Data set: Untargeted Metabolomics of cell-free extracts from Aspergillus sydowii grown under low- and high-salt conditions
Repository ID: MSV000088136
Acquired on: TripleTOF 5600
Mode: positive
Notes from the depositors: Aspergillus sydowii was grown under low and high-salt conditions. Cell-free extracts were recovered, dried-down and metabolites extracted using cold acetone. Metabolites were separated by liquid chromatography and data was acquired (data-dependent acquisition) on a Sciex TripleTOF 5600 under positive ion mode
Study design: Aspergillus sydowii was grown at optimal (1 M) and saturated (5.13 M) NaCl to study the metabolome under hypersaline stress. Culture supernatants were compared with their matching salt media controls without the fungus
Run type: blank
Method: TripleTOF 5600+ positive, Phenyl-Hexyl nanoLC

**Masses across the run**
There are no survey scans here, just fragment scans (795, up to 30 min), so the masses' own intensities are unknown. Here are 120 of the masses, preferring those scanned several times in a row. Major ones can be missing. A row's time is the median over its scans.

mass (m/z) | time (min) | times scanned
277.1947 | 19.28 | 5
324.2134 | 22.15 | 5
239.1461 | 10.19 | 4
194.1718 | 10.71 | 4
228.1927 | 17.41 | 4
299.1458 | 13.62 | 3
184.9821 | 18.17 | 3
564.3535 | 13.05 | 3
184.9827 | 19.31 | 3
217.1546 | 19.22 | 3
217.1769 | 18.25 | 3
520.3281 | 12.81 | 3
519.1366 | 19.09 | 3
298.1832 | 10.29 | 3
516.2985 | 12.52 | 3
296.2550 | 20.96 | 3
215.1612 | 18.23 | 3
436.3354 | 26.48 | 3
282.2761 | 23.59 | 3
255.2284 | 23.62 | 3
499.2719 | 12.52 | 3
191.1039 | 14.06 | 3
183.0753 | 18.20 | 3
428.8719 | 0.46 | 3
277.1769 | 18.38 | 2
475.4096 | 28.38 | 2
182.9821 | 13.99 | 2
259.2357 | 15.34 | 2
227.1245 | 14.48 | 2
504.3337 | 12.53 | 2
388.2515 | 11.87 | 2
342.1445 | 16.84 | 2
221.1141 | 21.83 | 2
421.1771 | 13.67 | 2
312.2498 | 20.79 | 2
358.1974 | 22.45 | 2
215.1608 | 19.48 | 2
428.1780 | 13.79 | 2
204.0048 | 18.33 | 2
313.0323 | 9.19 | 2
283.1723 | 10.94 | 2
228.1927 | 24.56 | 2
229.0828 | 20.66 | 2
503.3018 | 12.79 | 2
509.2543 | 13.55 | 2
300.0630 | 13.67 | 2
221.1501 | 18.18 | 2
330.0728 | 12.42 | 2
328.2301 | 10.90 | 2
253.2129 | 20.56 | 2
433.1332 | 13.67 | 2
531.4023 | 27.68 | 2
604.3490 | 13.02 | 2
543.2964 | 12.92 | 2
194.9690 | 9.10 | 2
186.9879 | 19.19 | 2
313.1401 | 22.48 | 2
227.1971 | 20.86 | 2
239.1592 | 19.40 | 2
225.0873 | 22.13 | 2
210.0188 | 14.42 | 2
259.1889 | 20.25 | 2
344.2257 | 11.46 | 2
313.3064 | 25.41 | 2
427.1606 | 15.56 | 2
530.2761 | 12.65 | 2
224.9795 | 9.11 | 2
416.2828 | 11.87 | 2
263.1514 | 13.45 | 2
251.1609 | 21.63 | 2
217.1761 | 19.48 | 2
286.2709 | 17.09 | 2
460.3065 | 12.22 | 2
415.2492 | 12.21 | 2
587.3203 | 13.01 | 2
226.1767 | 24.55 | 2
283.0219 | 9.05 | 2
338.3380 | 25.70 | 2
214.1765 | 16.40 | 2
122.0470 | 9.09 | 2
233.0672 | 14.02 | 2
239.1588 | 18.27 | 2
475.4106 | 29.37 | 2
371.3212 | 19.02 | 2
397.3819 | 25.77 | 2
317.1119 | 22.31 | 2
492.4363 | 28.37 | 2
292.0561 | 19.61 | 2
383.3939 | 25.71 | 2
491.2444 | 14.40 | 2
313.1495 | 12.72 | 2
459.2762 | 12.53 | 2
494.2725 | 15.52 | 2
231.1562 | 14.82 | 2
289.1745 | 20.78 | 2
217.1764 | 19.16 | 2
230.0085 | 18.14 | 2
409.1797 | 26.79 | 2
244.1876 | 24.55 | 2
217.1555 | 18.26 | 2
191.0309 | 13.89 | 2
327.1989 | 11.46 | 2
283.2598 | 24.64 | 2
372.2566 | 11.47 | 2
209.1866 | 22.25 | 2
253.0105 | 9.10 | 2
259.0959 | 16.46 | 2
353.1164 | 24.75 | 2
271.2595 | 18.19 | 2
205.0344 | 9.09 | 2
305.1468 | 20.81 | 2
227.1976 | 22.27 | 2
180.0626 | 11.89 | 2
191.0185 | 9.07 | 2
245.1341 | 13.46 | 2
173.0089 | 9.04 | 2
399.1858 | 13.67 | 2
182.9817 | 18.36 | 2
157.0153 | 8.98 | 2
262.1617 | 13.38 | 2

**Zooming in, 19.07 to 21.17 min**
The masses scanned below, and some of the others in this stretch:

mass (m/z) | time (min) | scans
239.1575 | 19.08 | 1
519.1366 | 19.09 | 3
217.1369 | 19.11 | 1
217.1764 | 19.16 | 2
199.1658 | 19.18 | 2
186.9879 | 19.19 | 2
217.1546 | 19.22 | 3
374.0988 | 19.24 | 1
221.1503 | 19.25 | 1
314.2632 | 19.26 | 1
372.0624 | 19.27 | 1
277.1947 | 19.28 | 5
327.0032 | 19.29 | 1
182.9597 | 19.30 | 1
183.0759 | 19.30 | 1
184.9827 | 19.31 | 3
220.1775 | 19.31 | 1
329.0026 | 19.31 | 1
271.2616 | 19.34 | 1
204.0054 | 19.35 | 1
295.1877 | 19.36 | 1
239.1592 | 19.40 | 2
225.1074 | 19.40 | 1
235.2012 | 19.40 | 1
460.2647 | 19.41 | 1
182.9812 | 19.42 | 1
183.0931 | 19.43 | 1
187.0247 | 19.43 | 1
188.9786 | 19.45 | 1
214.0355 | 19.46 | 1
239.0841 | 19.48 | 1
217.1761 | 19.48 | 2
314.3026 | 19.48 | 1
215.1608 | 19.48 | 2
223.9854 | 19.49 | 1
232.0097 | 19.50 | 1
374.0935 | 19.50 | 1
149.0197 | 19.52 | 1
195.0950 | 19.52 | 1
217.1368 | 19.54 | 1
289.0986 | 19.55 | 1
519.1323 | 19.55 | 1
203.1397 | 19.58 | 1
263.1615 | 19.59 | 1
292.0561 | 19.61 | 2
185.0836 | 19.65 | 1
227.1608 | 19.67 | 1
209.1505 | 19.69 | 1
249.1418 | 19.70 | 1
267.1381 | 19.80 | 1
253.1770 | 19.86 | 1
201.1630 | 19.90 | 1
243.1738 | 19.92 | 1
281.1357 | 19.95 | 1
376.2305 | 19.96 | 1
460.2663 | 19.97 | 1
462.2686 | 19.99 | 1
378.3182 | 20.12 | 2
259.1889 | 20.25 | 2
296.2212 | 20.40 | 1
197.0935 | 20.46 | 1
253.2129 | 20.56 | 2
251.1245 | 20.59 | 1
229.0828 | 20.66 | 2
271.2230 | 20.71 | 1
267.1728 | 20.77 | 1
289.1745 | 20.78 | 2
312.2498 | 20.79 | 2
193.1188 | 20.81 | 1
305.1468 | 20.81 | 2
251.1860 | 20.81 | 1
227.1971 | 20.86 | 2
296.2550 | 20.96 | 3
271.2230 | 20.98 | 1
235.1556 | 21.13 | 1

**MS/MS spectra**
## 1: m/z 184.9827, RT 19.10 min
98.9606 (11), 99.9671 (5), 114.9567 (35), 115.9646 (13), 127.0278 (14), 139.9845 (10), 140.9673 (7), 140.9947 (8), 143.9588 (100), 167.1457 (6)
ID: Reads as inorganic or metal-containing ion. Estimated probability 0.80.

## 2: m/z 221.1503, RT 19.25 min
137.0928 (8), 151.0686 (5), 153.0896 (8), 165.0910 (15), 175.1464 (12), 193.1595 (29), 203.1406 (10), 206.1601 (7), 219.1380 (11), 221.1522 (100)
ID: The ion is C14H21O2+. Estimated probability 0.90.
Peak assignments: 153.0896: C9H13O2+ (C5H8 lost) | 165.0910: C10H13O2+ (C4H8 lost) | 175.1464: C13H19+ (CH2O2 lost) | 193.1595: C13H21O+ (CO lost) | 221.1522: precursor

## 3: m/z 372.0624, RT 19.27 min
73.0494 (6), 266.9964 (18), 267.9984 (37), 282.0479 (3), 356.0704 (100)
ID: Unassigned.

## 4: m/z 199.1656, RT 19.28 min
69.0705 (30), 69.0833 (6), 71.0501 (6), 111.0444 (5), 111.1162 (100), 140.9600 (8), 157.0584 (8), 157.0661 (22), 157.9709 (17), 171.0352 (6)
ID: No annotation.

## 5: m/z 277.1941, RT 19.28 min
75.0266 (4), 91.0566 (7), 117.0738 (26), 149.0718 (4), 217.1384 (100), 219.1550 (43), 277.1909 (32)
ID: Candidate ion formulas, none certain: C13H29N2O2S+ 0.54. The first would be C13H28N2O2S as [M+H]+. If C13H29N2O2S+: assigned ions: 219.1550 C10H23N2OS+, 217.1384 C10H21N2OS+, 117.0738 C6H13S+, 91.0566 C4H11S+, 75.0266 C3H7S+.

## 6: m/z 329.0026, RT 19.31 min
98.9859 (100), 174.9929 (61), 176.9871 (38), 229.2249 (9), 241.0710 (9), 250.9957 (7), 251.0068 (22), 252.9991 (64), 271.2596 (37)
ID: Candidate ion formulas, none certain: C10H11NaO9P+ 0.17. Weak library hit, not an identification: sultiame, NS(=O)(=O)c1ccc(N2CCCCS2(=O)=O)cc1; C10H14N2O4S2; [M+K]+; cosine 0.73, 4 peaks.

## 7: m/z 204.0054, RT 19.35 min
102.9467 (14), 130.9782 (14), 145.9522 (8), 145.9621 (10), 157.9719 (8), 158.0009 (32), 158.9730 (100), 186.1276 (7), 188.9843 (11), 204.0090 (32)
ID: Reads as inorganic or metal-containing ion. Estimated probability 0.80.

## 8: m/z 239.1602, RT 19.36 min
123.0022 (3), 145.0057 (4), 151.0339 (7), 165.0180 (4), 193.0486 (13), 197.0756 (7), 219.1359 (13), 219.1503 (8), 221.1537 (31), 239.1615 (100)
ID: Best ion formula, uncertain: C12H24NaO3+. Another ion of the same compound would help confirm this.

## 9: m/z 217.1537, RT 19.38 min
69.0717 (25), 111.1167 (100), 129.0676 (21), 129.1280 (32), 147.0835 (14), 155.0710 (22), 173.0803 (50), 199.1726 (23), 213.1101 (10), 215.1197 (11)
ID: C13H22NaO+; most likely C13H22O as [M+Na]+. No structure assigned. Another ion of the same compound would help confirm this. Estimated probability 0.75.
Peak assignments: 69.0717: C5H9+ (C8H13NaO lost) | 111.1167: C8H15+ (C5H7NaO lost) | 129.1280: C8H17O+ (C5H5Na lost)

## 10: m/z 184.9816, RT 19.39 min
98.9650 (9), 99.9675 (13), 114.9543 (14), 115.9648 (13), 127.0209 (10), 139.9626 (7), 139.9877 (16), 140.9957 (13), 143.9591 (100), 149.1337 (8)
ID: Reads as inorganic or metal-containing ion. Estimated probability 0.80.

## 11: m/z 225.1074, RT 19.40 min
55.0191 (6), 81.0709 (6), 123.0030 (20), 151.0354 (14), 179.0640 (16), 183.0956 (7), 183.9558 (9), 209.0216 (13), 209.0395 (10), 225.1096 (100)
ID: Losses from the precursor: C2H2O to 183.0956. By mass alone: 81.0709 C6H9+, 55.0191 C3H3O+.

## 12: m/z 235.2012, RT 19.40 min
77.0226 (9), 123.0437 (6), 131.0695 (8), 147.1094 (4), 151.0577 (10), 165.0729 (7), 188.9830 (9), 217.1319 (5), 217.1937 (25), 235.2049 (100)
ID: By mass alone: 77.0226 C2H5O3+.

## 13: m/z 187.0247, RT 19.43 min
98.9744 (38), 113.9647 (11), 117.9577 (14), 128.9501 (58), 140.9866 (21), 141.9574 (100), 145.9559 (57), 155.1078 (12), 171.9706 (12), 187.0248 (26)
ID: Reads as inorganic or metal-containing ion. Estimated probability 0.80.

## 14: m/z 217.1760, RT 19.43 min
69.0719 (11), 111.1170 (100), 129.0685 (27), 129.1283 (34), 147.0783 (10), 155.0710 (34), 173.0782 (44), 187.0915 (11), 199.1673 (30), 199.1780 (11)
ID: Losses from the precursor: H2O to 199.1673. By mass alone: 111.1170 C8H15+, 69.0719 C5H9+.

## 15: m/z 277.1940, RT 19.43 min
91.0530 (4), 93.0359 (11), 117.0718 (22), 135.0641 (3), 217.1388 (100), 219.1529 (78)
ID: Candidate ion formulas, none certain: C13H29N2O2S+ 0.55. The first would be C13H28N2O2S as [M+H]+. If C13H29N2O2S+: fragments: 219.1529 C10H23N2OS+, 217.1388 C10H21N2OS+, 93.0359 C3H9OS+, 91.0530 C7H7+.

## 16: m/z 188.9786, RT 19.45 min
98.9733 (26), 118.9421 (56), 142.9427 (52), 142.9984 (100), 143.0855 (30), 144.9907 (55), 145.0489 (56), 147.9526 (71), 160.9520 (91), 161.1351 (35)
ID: Losses from the precursor: CO2 to 144.9907.

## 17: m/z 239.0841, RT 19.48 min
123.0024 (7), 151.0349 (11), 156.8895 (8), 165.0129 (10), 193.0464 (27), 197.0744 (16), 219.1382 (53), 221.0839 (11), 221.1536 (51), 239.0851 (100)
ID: Losses from the precursor: C2H2O to 197.0744.

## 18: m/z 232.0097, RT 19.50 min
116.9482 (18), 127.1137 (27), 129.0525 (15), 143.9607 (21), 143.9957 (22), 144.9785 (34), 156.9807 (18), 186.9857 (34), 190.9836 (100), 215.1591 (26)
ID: Reads as inorganic or metal-containing ion. Estimated probability 0.80.

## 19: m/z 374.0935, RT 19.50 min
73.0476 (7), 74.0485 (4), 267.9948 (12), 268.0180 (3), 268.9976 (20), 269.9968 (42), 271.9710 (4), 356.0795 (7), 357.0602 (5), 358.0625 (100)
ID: Candidate ion formulas, none certain: C18H17FN3O3S+ 0.58. The first would be C18H16FN3O3S as [M+H]+.

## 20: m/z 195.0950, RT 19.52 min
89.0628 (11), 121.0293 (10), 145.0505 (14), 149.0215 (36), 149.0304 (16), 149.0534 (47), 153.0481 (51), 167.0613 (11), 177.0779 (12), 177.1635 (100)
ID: Losses from the precursor: C3H6 to 153.0481, C2H6O to 149.0534.

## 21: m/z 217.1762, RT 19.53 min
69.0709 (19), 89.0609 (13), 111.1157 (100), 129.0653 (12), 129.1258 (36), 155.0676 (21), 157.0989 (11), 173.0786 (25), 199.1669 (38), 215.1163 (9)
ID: Losses from the precursor: H2O to 199.1669. By mass alone: 111.1157 C8H15+, 69.0709 C5H9+.

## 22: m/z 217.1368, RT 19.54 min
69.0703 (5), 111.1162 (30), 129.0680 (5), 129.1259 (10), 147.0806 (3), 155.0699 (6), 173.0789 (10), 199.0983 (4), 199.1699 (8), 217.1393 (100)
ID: By mass alone: 111.1162 C8H15+, 69.0703 C5H9+.

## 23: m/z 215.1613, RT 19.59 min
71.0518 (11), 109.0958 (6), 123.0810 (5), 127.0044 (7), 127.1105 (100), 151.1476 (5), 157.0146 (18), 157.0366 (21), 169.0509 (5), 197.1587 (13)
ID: The ion is C12H23O3+. A better scan would help confirm this. Estimated probability 0.94.
Possible structures for C12H22O3 [M+H]+ (probability): 0.15 (3-methyloxiran-2-yl)methyl octanoate, CCCCCCCC(=O)OCC1OC1C | 0.85 none of these
Peak assignments: 127.1105: C8H15O+ (C4H8O2 lost) | 151.1476: C11H19+ (CH2O2 + H2O lost)

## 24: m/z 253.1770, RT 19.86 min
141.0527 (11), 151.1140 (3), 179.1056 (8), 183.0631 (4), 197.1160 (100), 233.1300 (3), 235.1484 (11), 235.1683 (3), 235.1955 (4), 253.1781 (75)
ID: C15H25O3+; most likely C15H24O3 as [M+H]+. No structure assigned. A better scan would help confirm this. Estimated probability 0.84.
Peak assignments: 179.1056: C11H15O2+ (C4H10O lost) | 197.1160: C11H17O3+ (C4H8 lost) | 253.1781: precursor

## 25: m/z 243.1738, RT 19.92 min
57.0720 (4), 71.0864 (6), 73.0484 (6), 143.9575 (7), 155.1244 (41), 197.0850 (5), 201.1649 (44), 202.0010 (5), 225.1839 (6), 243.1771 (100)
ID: Losses from the precursor: C2H2O to 201.1649. By mass alone: 71.0864 C5H11+.

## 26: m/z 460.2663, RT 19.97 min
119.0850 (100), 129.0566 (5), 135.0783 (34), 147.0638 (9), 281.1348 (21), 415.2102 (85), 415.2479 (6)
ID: Best ion formula, uncertain: C26H38NO6+. Estimated probability 0.59.
Peak assignments: 119.0850: C9H11+ | 129.0566: C6H9O3+ | 147.0638: C6H11O4+ | 415.2102: C24H31O6+ (C2H7N lost) | 415.2479: C25H35O5+ (CH3NO lost)

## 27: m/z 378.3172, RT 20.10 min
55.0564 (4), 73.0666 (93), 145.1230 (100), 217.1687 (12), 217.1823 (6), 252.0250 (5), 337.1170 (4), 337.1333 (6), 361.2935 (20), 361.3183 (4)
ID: [M+NH4]+ of C20H40O5; best candidate, uncertain: 1,6,11,16,21-pentaoxacyclopentacosane, C1CCOCCCCOCCCCOCCCCOCCCCOC1. Estimated probability 0.51.
Possible structures (probability): 0.51 1,6,11,16,21-pentaoxacyclopentacosane, C1CCOCCCCOCCCCOCCCCOCCCCOC1 as [M+NH4]+ | 0.13 4-[4-[4-[4-(4-aminobutoxy)butoxy]butoxy]butoxy]butan-1-ol, NCCCCOCCCCOCCCCOCCCCOCCCCO as [M+H]+ | 0.36 none of these
Peak assignments: 73.0666: C4H9O+ | 145.1230: C8H17O2+ | 217.1823: C12H25O3+ (C8H19NO2 lost) | 361.2935: C20H41O5+ (NH3 lost)

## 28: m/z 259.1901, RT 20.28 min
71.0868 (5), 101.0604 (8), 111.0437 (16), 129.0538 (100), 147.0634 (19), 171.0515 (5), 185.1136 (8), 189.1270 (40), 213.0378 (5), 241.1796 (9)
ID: Likely Mono(2-ethylhexyl) adipate, CCCCC(CC)COC(=O)CCCCC(=O)O or a close isomer (C14H26O4, [M+H]+). A better scan would help confirm this. Estimated probability 0.75.
Possible structures for C14H26O4 [M+H]+ (probability): 0.36 Mono(2-ethylhexyl) adipate, CCCCC(CC)COC(=O)CCCCC(=O)O | 0.04 Diisobutyl adipate, CC(C)COC(=O)CCCCC(=O)OCC(C)C | 0.60 none of these
Peak assignments: 71.0868: C5H11+ (C9H16O4 lost) | 101.0604: C5H9O2+ (C9H18O2 lost) | 111.0437: C6H7O2+ | 129.0538: C6H9O3+ (C8H18O lost) | 189.1270: C13H17O+ | 241.1796: C14H25O3+ (H2O lost)

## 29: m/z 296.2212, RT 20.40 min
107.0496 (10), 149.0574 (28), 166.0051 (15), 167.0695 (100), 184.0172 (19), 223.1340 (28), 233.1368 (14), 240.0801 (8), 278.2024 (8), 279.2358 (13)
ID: Best ion formula, uncertain: C17H30NO3+. Estimated probability 0.80.
Peak assignments: 107.0496: C7H7O+ (C10H23NO2 lost) | 167.0695: C9H11O3+ (C8H19N lost) | 223.1340: C13H19O3+ (C4H11N lost)

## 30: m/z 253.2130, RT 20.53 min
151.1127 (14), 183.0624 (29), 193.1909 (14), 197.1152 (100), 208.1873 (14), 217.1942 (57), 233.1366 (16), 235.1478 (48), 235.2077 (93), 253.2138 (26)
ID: Best ion formula, uncertain: C16H29O2+. A better scan would help confirm this.

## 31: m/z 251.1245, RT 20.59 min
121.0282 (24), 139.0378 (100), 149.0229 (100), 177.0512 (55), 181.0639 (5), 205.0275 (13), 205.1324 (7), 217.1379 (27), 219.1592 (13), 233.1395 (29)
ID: C14H19O4+; most likely C14H18O4 as [M+H]+. No structure assigned. Estimated probability 0.88. Likely class: Benzene and substituted derivatives. A better scan would help confirm this.
Peak assignments: 121.0282: C7H5O2+ (C7H14O2 lost) | 139.0378: C7H7O3+ (C7H12O lost) | 149.0229: C8H5O3+ (C6H14O lost) | 181.0639: C13H9O+

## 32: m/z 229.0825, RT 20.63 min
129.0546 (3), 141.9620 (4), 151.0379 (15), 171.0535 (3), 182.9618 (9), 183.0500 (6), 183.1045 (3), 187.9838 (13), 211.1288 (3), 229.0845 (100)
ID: Best ion formula, uncertain: C12H14NaO3+.

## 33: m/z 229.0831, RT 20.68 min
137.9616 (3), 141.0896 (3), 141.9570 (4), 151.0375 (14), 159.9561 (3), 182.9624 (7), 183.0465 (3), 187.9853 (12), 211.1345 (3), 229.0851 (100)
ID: Best ion formula, uncertain: C12H14NaO3+.

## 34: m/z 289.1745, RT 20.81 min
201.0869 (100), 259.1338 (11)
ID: Best ion formula, uncertain: C16H26NaO3+. Another ion of the same compound would help confirm this. Estimated probability 0.70.
Peak assignments: 201.0869: C11H14NaO2+ (C5H12O lost) | 259.1338: C14H20NaO3+ (C2H6 lost)

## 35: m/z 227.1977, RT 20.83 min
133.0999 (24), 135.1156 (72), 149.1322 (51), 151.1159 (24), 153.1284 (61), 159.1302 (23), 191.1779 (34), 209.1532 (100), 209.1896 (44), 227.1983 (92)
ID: C14H27O2+; most likely C14H26O2 as [M+H]+. No structure assigned.

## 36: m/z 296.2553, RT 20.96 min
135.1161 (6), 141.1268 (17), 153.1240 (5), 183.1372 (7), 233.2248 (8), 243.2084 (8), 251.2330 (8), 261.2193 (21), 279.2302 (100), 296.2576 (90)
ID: The ion is C18H34NO2+. A better scan would help confirm this. Estimated probability 0.93.
Peak assignments: 135.1161: C10H15+ (C8H19NO2 lost) | 141.1268: C9H17O+ (C9H17NO lost) | 183.1372: C11H19O2+ (C7H15N lost) | 233.2248: C17H29+ (CH5NO2 lost) | 243.2084: C18H27+ (2 H2O + NH3 lost) | 261.2193: C18H29O+ (H2O + NH3 lost) | 279.2302: C18H31O2+ (NH3 lost) | 296.2576: precursor

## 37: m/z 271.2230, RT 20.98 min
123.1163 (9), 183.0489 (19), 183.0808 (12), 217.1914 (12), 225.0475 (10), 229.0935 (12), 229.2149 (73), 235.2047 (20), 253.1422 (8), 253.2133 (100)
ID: Best ion formula, uncertain: C16H31O3+. A better scan would help confirm this.

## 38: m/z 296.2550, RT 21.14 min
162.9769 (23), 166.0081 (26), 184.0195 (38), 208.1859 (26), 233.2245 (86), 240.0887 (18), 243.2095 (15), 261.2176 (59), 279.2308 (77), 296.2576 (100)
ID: Best ion formula, uncertain: C18H34NO2+. A better scan would help confirm this.

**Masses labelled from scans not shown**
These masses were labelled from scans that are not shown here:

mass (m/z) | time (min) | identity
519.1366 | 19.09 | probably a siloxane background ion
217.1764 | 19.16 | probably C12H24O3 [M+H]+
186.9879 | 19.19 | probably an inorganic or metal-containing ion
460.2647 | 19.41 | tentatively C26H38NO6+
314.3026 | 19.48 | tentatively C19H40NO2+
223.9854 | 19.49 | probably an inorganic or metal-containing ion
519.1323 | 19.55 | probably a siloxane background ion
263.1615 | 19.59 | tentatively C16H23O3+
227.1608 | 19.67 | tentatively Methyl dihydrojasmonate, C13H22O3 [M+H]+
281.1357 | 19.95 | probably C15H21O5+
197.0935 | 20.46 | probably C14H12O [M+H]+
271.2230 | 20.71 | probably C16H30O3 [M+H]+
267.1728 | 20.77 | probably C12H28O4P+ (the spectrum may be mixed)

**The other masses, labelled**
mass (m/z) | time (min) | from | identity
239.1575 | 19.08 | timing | probably [M+Na]+ of the molecule that gives 217.1764 (C12H24O3)
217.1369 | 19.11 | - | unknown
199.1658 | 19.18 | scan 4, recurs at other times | unknown (perhaps background, or a peak's tail)
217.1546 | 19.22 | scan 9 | probably C13H22O [M+Na]+
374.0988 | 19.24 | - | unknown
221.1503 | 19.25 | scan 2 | C14H21O2+
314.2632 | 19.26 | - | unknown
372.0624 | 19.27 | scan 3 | unknown
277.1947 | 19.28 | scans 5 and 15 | unknown
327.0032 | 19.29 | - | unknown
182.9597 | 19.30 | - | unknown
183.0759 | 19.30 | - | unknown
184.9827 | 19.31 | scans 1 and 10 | probably an inorganic or metal-containing ion
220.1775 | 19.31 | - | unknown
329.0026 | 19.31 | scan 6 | unknown
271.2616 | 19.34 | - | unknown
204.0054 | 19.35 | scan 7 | probably an inorganic or metal-containing ion
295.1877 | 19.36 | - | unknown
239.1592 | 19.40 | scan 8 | tentatively C12H24NaO3+
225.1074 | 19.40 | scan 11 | unknown
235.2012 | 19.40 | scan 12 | unknown
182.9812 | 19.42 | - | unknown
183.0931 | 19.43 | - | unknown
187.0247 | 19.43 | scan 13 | probably an inorganic or metal-containing ion
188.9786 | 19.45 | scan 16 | unknown
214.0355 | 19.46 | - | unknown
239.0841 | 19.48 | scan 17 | unknown
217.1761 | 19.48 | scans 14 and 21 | unknown
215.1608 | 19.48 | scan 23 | probably C12H23O3+
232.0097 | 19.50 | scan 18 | probably an inorganic or metal-containing ion
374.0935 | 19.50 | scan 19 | unknown
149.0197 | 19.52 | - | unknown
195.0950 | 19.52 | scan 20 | unknown
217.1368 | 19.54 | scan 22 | unknown
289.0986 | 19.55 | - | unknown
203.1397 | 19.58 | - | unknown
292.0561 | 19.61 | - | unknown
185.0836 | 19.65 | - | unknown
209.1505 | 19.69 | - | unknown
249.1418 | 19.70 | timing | probably [M+Na]+ of the molecule that gives 227.1608 (tentatively Methyl dihydrojasmonate)
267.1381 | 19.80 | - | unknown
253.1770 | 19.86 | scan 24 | probably C15H24O3 [M+H]+
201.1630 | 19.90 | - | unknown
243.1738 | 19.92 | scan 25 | unknown
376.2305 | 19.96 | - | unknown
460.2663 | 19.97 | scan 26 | tentatively C26H38NO6+
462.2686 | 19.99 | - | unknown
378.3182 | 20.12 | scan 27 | tentatively 1,6,11,16,21-pentaoxacyclopentacosane, C20H40O5 [M+NH4]+, usually a lab contaminant
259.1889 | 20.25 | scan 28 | likely Mono(2-ethylhexyl) adipate or an isomer, C14H26O4 [M+H]+, usually a lab contaminant
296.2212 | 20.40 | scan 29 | tentatively C17H30NO3+
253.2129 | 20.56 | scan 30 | tentatively C16H29O2+
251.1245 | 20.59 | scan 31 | probably C14H18O4 [M+H]+
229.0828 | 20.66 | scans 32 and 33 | tentatively C12H14NaO3+
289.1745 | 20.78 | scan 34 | tentatively C16H26NaO3+
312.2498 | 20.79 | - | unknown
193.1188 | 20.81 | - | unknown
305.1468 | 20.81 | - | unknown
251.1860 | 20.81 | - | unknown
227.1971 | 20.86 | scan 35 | probably C14H26O2 [M+H]+
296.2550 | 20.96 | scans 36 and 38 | probably C18H34NO2+
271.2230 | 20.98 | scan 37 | tentatively C16H31O3+
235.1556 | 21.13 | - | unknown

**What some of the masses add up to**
- At 19.16 min, 2 masses probably come from one molecule, C12H24O3: 217.1764 [M+H]+ and 239.1575 [M+Na]+.
- At 19.67 min, 2 masses probably come from one molecule, tentatively Methyl dihydrojasmonate (C13H22O3): 227.1608 [M+H]+ and 249.1418 [M+Na]+.